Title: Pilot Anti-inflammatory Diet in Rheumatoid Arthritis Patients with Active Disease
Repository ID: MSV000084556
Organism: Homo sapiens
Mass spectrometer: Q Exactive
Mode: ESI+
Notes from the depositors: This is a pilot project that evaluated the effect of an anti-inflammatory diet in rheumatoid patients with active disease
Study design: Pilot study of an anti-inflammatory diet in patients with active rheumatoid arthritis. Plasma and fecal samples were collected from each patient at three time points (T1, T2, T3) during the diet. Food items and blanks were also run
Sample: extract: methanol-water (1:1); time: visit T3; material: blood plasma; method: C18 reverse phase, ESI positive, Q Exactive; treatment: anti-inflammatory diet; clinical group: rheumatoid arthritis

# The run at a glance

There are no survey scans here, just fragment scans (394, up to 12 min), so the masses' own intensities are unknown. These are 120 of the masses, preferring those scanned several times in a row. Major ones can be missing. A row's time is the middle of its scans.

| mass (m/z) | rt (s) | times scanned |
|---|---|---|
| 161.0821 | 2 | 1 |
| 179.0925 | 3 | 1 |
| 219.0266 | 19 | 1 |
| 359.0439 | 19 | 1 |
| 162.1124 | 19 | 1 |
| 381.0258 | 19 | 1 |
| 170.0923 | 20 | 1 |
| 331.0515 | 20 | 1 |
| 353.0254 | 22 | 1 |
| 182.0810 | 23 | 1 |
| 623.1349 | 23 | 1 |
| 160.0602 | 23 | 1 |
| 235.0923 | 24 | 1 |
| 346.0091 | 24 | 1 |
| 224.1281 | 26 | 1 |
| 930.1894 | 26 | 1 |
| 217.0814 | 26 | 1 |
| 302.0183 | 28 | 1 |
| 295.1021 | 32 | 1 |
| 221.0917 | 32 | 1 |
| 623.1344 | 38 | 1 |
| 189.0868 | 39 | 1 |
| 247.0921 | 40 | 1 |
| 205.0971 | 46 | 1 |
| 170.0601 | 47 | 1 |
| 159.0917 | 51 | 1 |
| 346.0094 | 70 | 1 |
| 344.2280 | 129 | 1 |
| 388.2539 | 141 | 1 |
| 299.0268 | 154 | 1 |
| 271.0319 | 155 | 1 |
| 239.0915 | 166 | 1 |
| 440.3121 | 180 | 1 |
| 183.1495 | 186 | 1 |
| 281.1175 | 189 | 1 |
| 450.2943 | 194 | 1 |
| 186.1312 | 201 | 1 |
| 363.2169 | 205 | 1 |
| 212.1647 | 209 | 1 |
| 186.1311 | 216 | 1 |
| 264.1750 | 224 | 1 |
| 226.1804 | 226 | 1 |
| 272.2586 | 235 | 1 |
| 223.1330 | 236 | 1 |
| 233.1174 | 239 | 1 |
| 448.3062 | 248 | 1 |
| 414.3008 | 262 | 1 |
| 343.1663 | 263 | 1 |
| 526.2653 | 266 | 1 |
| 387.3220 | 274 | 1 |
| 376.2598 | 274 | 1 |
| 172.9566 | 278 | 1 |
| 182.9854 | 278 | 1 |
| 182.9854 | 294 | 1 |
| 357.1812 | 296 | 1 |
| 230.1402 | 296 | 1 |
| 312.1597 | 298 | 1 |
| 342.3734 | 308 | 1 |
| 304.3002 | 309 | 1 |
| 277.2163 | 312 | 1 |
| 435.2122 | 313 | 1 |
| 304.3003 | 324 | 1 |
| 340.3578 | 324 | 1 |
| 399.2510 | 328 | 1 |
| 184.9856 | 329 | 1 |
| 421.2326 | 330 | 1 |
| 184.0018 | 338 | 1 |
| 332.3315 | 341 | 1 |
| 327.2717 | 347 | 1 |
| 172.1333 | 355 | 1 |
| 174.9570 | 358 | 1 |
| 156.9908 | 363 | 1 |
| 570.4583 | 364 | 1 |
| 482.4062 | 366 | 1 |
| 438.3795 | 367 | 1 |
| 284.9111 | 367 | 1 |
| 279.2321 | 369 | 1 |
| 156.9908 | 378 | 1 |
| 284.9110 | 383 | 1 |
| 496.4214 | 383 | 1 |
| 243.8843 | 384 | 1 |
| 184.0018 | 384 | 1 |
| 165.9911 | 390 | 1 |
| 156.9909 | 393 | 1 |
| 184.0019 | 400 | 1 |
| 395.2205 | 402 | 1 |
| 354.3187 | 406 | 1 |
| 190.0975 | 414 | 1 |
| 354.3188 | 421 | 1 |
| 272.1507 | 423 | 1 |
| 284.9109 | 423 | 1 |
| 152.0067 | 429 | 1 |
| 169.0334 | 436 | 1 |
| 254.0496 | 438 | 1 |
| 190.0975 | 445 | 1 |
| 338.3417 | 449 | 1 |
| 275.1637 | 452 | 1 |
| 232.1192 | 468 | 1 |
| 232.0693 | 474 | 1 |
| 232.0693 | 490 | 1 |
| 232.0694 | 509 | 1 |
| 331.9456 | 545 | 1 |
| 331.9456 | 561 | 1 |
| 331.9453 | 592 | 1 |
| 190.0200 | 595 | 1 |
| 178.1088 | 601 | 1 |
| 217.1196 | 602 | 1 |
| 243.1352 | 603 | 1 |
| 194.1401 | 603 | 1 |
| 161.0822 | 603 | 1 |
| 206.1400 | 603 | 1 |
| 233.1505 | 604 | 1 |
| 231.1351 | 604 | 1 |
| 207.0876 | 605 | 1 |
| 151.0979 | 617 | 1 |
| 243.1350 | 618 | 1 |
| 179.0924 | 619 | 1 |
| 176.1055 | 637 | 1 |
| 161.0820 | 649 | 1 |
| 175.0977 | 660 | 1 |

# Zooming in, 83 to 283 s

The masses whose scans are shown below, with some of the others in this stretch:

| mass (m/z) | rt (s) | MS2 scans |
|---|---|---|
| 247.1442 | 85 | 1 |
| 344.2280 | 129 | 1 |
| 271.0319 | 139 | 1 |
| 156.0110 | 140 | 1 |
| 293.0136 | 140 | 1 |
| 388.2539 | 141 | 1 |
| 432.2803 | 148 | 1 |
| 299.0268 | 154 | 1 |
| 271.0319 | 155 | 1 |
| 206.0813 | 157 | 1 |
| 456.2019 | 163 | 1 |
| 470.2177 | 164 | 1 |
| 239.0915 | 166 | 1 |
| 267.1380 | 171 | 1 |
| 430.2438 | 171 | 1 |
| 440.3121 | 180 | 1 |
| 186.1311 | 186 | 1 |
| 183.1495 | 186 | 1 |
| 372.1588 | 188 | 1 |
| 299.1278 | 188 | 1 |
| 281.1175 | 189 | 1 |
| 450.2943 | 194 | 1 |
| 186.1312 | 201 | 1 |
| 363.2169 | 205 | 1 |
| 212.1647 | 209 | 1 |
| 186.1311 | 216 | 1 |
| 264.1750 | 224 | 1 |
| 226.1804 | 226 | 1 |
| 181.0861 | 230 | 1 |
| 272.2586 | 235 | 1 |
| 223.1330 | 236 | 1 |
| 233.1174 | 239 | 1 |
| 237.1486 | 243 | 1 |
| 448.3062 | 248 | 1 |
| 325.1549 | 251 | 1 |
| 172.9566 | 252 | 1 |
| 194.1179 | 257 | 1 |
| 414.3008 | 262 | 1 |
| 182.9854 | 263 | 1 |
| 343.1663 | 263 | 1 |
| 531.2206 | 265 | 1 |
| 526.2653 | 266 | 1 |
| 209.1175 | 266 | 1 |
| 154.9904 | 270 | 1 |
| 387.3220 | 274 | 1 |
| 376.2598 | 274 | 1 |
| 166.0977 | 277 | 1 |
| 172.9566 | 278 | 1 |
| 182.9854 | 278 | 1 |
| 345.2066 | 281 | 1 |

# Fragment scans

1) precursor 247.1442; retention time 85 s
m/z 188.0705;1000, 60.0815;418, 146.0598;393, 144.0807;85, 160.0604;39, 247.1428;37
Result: C14H19N2O2, seen as [M]+; assigned to Hypaphorine, C[N+](C)(C)C(Cc1c[nH]c2ccccc12)C(=O)O. Confidence 0.90.
Possible structures for C14H19N2O2 [M]+ (probability): Hypaphorine, C[N+](C)(C)C(Cc1c[nH]c2ccccc12)C(=O)O (0.90); not listed (0.10)
Peaks: 60.0815 C3H10N+ protonated trimethylamine; 144.0807 C10H10N+; 146.0598 C9H8NO+; 188.0705 C11H10NO2+ (C3H9N lost); 247.1428 precursor

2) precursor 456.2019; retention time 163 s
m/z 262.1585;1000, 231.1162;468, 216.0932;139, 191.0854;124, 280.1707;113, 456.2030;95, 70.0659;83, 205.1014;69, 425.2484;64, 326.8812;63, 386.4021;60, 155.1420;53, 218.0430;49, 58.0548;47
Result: Composition C25H30NO7+; not identified further. Confidence 1.00.
Peaks: 70.0659 C4H8N+; 191.0854 C15H11+; 205.1014 C16H13+; 216.0932 C17H12+•; 231.1162 C18H15+; 262.1585 C19H20N+; 280.1707 C19H22NO+; 456.2030 precursor

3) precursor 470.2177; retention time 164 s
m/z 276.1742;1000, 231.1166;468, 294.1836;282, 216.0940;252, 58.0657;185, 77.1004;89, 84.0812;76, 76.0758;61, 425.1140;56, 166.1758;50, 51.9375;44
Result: C26H32NO7+; most likely C26H31NO7 as [M+H]+. No structure assigned. Confidence 0.90.
Possible structures for C26H31NO7 [M+H]+ (probability): CN(C)CCC=C1c2ccccc2CC(OC2OC(C(=O)O)C(O)C(O)C2O)c2ccccc21 (in silico) (0.18); C[N+](C)(CCC=C1c2ccccc2CC(O)c2ccccc21)C1OC(C(=O)[O-])C(O)C(O)C1O (0.09); not listed (0.73)
Peaks: 58.0657 C3H8N+; 76.0758 C3H10NO+; 84.0812 C5H10N+; 216.0940 C17H12+•; 231.1166 C18H15+; 276.1742 C20H22N+; 294.1836 C17H26O4+•

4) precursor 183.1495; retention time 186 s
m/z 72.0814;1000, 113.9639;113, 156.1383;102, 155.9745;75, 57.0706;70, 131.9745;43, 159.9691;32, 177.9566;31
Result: C10H19N2O+; most likely C10H18N2O as [M+H]+. No structure assigned. Confidence 0.96.
Peaks: 57.0706 C4H9+; 72.0814 C4H10N+; 156.1383 C9H18NO+ (HCN lost)

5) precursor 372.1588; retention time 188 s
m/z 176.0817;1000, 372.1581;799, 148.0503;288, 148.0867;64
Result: C19H22ClN5O, seen as [M+H]+; assigned to Trazodone, O=c1n(CCCN2CCN(c3cccc(Cl)c3)CC2)nc2ccccn12. Confidence 1.00.
Possible structures for C19H22ClN5O [M+H]+ (probability): Trazodone, O=c1n(CCCN2CCN(c3cccc(Cl)c3)CC2)nc2ccccn12 (1.00); not listed (0.00)
Peaks: 148.0503 C7H6N3O+; 148.0867 C8H10N3+; 176.0817 C9H10N3O+; 372.1581 precursor

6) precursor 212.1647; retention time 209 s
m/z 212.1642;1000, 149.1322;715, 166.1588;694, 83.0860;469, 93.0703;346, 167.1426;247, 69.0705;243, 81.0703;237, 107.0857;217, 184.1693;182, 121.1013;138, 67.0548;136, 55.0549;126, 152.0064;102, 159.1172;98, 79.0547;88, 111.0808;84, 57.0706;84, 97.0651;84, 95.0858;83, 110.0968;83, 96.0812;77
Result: Composition C12H22NO2+; not identified further. Confidence 1.00.
Peaks: 55.0549 C4H7+; 57.0706 C4H9+; 67.0548 C5H7+; 69.0705 C5H9+; 79.0547 C6H7+; 81.0703 C6H9+; 83.0860 C6H11+; 93.0703 C7H9+; 95.0858 C7H11+; 96.0812 C6H10N+; 97.0651 C6H9O+; 107.0857 C8H11+; 110.0968 C7H12N+; 111.0808 C7H11O+; 121.1013 C9H13+ (C3H9NO2 lost); 149.1322 C11H17+ (CH5NO2 lost); 159.1172 C12H15+ (2 H2O + NH3 lost); 166.1588 C11H20N+ (CH2O2 lost); 167.1426 C11H19O+ (CH3NO lost); 184.1693 C11H22NO+ (CO lost); 212.1642 precursor

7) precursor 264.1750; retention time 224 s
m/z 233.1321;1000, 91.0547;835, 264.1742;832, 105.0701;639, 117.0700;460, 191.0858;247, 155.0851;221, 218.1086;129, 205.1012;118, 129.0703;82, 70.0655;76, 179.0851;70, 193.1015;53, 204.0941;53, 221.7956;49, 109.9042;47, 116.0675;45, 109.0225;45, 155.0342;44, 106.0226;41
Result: Neutral formula C19H21N ([M+H]+); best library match Nortriptyline, SMILES CNCCC=C1c2ccccc2CCc2ccccc21.
Peaks: 70.0655 C4H8N+; 91.0547 C7H7+ benzyl/tropylium; 105.0701 C8H9+; 117.0700 C9H9+; 129.0703 C10H9+; 155.0851 C12H11+; 179.0851 C14H11+ (C5H11N lost); 191.0858 C15H11+ (C4H11N lost); 193.1015 C15H13+ (C4H9N lost); 205.1012 C16H13+ (C3H9N lost); 218.1086 C17H14+•; 233.1321 C18H17+ (CH5N lost); 264.1742 precursor

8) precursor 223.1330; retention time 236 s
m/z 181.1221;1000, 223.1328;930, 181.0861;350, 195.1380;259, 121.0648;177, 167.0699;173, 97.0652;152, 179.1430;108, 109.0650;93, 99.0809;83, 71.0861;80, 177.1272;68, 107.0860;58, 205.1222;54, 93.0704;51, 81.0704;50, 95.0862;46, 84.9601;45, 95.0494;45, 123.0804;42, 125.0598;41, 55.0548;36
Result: Composition C13H19O3+; not identified further. Confidence 1.00.
Peaks: 71.0861 C5H11+; 81.0704 C6H9+; 93.0704 C7H9+; 95.0494 C6H7O+; 95.0862 C7H11+; 97.0652 C6H9O+; 99.0809 C6H11O+; 107.0860 C8H11+; 109.0650 C7H9O+; 121.0648 C8H9O+; 123.0804 C8H11O+; 125.0598 C7H9O2+ (C6H10O lost); 167.0699 C9H11O3+ (C4H8 lost); 177.1272 C12H17O+ (CH2O2 lost); 179.1430 C12H19O+ (CO2 lost); 181.0861 C10H13O3+ (C3H6 lost); 181.1221 C11H17O2+ (C2H2O lost); 195.1380 C12H19O2+ (CO lost); 205.1222 C13H17O2+ (H2O lost); 223.1328 precursor

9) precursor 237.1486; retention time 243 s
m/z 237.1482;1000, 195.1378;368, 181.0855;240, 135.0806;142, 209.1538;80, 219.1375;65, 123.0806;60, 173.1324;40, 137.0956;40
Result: Composition C14H21O3+; not identified further. This scan alone may not settle the call. Confidence 0.98.
Peaks: 123.0806 C8H11O+; 135.0806 C9H11O+; 137.0956 C9H13O+; 173.1324 C13H17+ (CH2O2 + H2O lost); 181.0855 C10H13O3+ (C4H8 lost); 195.1378 C12H19O2+ (C2H2O lost); 209.1538 C13H21O2+ (CO lost); 219.1375 C14H19O2+ (H2O lost); 237.1482 precursor

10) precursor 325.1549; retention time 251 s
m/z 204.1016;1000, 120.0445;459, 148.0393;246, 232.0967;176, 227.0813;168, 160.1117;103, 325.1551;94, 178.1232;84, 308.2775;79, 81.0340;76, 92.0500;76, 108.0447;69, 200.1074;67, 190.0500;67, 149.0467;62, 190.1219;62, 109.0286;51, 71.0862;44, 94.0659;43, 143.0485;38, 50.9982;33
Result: [M+H]+ of Oxyphenbutazone (C19H20N2O3); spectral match. CCCCC1C(=O)N(c2ccccc2)N(c2ccc(O)cc2)C1=O Stereochemistry is not determined.
Peaks: 81.0340 C5H5O+; 92.0500 C6H6N+; 94.0659 C6H8N+; 108.0447 C6H6NO+; 120.0445 C7H6NO+; 148.0393 C8H6NO2+; 160.1117 C11H14N+; 178.1232 C11H16NO+; 190.0500 C10H8NO3+; 190.1219 C12H16NO+; 200.1074 C13H14NO+; 204.1016 C12H14NO2+; 227.0813 C13H11N2O2+ (C6H10O lost); 232.0967 C13H14NO3+ (C6H7N lost); 325.1551 precursor

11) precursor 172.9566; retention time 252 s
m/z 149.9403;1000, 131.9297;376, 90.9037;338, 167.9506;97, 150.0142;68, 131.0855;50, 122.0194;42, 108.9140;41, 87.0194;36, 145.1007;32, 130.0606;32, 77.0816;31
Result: Reads as inorganic or metal-containing ion. Confidence 0.80.

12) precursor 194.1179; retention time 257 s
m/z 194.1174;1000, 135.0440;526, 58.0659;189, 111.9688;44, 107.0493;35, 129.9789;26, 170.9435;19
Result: Tentatively (4-carboxyphenyl)methyl-trimethylazanium, C[N+](C)(C)Cc1ccc(C(=O)O)cc1 (C11H16NO2, [M]+). Confidence 0.58.
Possible structures for C11H16NO2 [M]+ (probability): (4-carboxyphenyl)methyl-trimethylazanium, C[N+](C)(C)Cc1ccc(C(=O)O)cc1 (0.58); (3-carboxyphenyl)methyl-trimethylazanium, C[N+](C)(C)Cc1cccc(C(=O)O)c1 (0.06); not listed (0.36)
Peaks: 58.0659 C3H8N+; 107.0493 C7H7O+ (C4H9NO lost); 135.0440 C8H7O2+ (C3H9N lost); 194.1174 precursor

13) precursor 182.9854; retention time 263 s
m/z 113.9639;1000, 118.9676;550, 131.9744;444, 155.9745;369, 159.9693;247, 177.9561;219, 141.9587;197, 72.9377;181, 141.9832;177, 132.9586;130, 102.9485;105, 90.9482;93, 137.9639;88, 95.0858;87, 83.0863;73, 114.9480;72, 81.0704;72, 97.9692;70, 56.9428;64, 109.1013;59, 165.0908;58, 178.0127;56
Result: Reads as inorganic or metal-containing ion. Confidence 0.80.

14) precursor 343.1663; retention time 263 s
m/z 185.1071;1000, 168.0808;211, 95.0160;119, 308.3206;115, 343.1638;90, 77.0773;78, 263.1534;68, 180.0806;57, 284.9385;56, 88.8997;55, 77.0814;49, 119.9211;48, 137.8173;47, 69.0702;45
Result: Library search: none. Formula candidates: C19H23N2O4+ 0.18.

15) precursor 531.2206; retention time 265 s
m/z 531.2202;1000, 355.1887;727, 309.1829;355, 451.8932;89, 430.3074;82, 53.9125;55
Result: C26H36NaO10+; most likely C26H36O10 as [M+Na]+. No structure assigned. Confidence 0.74.
Peaks: 309.1829 C19H26NaO2+; 355.1887 C20H28NaO4+; 531.2202 precursor

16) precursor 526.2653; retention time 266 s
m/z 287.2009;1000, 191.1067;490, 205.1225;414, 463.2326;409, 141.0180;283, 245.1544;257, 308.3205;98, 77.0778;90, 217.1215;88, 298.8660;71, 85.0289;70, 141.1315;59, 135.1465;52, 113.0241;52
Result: Comes out with scan 15, and the two masses fit one molecule, C26H36O10, as [M+Na]+ there and [M+NH4]+ here. So this ion is probably C26H40NO10+.
Peaks: 85.0289 C4H5O2+; 113.0241 C5H5O3+; 141.0180 C6H5O4+; 191.1067 C12H15O2+; 205.1225 C13H17O2+; 217.1215 C14H17O2+; 245.1544 C16H21O2+; 287.2009 C19H27O2+; 463.2326 C25H35O8+ (CH5NO2 lost)

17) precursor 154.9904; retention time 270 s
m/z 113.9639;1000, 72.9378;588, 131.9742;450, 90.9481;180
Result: Reads as inorganic or metal-containing ion. Confidence 0.80.

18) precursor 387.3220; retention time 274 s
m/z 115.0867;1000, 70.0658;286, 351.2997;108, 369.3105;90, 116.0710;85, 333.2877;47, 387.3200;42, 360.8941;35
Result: [M+H]+ of C21H42N2O4; a weak lead is 3-hydroxyhexadecanoyl ornithine, CCCCCCCCCCCCCC(O)CC(=O)NC(CCCN)C(=O)O or something close to it. Confidence 0.56.
Peaks: 70.0658 C4H8N+; 115.0867 C5H11N2O+; 116.0710 C5H10NO2+; 351.2997 C21H39N2O2+ (2 H2O lost); 369.3105 C21H41N2O3+ (H2O lost); 387.3200 precursor

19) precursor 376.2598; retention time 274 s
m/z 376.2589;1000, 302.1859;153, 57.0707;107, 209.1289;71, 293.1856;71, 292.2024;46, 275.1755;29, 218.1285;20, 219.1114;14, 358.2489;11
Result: Likely CC(C)(C)C(=O)Nc1cc(NC(=O)C(C)(C)C)cc(NC(=O)C(C)(C)C)c1 (C21H33N3O3, [M+H]+). Confidence 0.76.
Possible structures for C21H33N3O3 [M+H]+ (probability): CC(C)(C)C(=O)Nc1cc(NC(=O)C(C)(C)C)cc(NC(=O)C(C)(C)C)c1 (0.76); not listed (0.24)
Peaks: 57.0707 C4H9+; 209.1289 C11H17N2O2+; 218.1285 C12H16N3O+; 275.1755 C16H23N2O2+; 292.2024 C16H26N3O2+ (C5H8O lost); 293.1856 C16H25N2O3+ (C5H9N lost); 302.1859 C17H24N3O2+ (C4H10O lost); 358.2489 C21H32N3O2+ (H2O lost); 376.2589 precursor

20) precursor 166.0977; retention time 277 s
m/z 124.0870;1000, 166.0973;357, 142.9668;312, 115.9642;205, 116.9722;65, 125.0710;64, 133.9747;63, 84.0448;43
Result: C8H12N3O+; most likely C8H11N3O as [M+H]+. No structure assigned. Confidence 0.88.
Possible structures for C8H11N3O [M+H]+ (probability): N-(2,5-dimethylpyrimidin-4-yl)acetamide, CC(=O)Nc1nc(C)ncc1C (in silico) (0.08); N-(4,6-dimethylpyrimidin-2-yl)acetamide, CC(=O)Nc1nc(C)cc(C)n1 (0.04); not listed (0.88)
Peaks: 84.0448 C4H6NO+ (C4H6N2 lost); 124.0870 C6H10N3+ (C2H2O lost); 125.0710 C6H9N2O+ (C2H3N lost); 166.0973 precursor

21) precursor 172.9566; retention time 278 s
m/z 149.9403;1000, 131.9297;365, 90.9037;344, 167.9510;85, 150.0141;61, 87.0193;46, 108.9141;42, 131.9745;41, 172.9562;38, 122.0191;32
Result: Reads as inorganic or metal-containing ion. Confidence 0.80.

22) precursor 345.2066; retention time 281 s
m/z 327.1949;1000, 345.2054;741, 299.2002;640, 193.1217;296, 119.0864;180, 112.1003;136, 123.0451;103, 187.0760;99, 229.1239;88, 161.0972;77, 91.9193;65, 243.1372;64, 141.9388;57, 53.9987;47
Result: Tentatively 11-Nor-9-carboxy-.DELTA.9-THC, CCCCCc1cc(O)c2c(c1)OC(C)(C)C1CCC(C(=O)O)=CC21 (C21H28O4, [M+H]+). Confidence 0.62. Likely class: Benzopyrans.
Possible structures for C21H28O4 [M+H]+ (probability): 11-Nor-9-carboxy-.DELTA.9-THC, CCCCCc1cc(O)c2c(c1)OC(C)(C)C1CCC(C(=O)O)=CC21 (0.62); C=C(C)C1CCC(C(=O)O)=CC1c1c(O)cc(CCCCC)cc1O (0.08); not listed (0.30)
Peaks: 119.0864 C9H11+; 123.0451 C7H7O2+; 161.0972 C11H13O+; 187.0760 C12H11O2+; 193.1217 C12H17O2+; 243.1372 C16H19O2+; 299.2002 C20H27O2+ (CH2O2 lost); 327.1949 C21H27O3+ (H2O lost); 345.2054 precursor

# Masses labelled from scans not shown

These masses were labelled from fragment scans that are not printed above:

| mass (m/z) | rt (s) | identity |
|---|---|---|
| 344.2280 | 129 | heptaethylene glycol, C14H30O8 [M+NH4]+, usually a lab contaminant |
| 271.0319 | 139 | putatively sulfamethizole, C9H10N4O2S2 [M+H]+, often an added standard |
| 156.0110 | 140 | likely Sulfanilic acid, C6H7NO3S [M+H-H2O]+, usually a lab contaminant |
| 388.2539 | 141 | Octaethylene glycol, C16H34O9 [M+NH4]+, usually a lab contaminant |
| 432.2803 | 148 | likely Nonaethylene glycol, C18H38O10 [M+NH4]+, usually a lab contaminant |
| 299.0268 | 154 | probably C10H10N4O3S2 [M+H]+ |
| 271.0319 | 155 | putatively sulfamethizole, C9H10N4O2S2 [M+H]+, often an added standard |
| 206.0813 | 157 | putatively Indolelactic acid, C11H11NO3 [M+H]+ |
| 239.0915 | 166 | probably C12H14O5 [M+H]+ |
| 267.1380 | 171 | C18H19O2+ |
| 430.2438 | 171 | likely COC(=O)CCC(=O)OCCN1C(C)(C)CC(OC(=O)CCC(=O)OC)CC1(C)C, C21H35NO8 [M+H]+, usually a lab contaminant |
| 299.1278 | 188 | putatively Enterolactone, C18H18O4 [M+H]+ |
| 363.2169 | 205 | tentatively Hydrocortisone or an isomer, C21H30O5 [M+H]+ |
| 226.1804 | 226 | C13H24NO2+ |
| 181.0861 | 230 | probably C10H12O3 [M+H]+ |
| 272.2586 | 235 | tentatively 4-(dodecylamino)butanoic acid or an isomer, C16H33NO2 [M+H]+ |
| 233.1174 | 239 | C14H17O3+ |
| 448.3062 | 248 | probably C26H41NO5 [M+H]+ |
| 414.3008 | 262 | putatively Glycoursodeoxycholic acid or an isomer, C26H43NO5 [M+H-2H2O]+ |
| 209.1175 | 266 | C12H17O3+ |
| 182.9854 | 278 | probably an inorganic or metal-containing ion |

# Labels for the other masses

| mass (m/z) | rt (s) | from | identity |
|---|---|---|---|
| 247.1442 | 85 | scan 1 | Hypaphorine, C14H19N2O2 [M]+ |
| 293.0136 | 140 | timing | probably [M+Na]+ of the molecule that gives 271.0319 (putatively sulfamethizole), often an added standard |
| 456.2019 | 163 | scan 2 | C25H30NO7+ |
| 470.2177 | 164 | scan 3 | probably C26H31NO7 [M+H]+ |
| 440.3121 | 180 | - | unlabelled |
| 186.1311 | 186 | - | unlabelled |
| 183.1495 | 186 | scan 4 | probably C10H18N2O [M+H]+ |
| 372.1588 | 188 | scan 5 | Trazodone, C19H22ClN5O [M+H]+ |
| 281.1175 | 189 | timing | probably [M+H-H2O]+ of the molecule that gives 299.1278 (putatively Enterolactone) |
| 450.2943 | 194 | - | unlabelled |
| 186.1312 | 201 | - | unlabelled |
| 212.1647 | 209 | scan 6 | C12H22NO2+ |
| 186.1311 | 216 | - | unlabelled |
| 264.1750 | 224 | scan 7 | putatively Nortriptyline, C19H21N [M+H]+ |
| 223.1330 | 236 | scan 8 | C13H19O3+ |
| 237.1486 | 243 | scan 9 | probably C14H21O3+ |
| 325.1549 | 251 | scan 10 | putatively Oxyphenbutazone, C19H20N2O3 [M+H]+ |
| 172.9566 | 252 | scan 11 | probably an inorganic or metal-containing ion |
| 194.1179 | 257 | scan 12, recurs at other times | tentatively (4-carboxyphenyl)methyl-trimethylazanium, C11H16NO2 [M]+, usually a lab contaminant (perhaps background, or a peak's tail) |
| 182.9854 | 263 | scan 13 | probably an inorganic or metal-containing ion |
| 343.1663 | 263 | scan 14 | unlabelled |
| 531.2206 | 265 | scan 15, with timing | probably [M+Na]+ of the molecule that gives 526.2653 (C26H36O10) |
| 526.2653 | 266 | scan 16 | probably C26H36O10 [M+NH4]+ |
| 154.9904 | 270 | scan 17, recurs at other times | probably an inorganic or metal-containing ion (perhaps background, or a peak's tail) |
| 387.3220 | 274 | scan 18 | tentatively 3-hydroxyhexadecanoyl ornithine or an isomer, C21H42N2O4 [M+H]+ |
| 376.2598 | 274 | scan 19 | likely CC(C)(C)C(=O)Nc1cc(NC(=O)C(C)(C)C)cc(NC(=O)C(C)(C)C)c1, C21H33N3O3 [M+H]+, usually a lab contaminant |
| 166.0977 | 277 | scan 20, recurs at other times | probably C8H11N3O [M+H]+ (perhaps background, or a peak's tail) |
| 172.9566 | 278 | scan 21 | probably an inorganic or metal-containing ion |
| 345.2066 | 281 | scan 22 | tentatively 11-Nor-9-carboxy-.DELTA.9-THC, C21H28O4 [M+H]+ |

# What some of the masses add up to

- At 139 s, 2 masses probably come from one molecule, putatively sulfamethizole (C9H10N4O2S2), often an added standard: 271.0319 [M+H]+ and 293.0136 [M+Na]+.
- At 188 s, 2 masses probably come from one molecule, putatively Enterolactone (C18H18O4): 299.1278 [M+H]+ and 281.1175 [M+H-H2O]+.
- At 266 s, 2 masses probably come from one molecule, C26H36O10: 526.2653 [M+NH4]+ and 531.2206 [M+Na]+.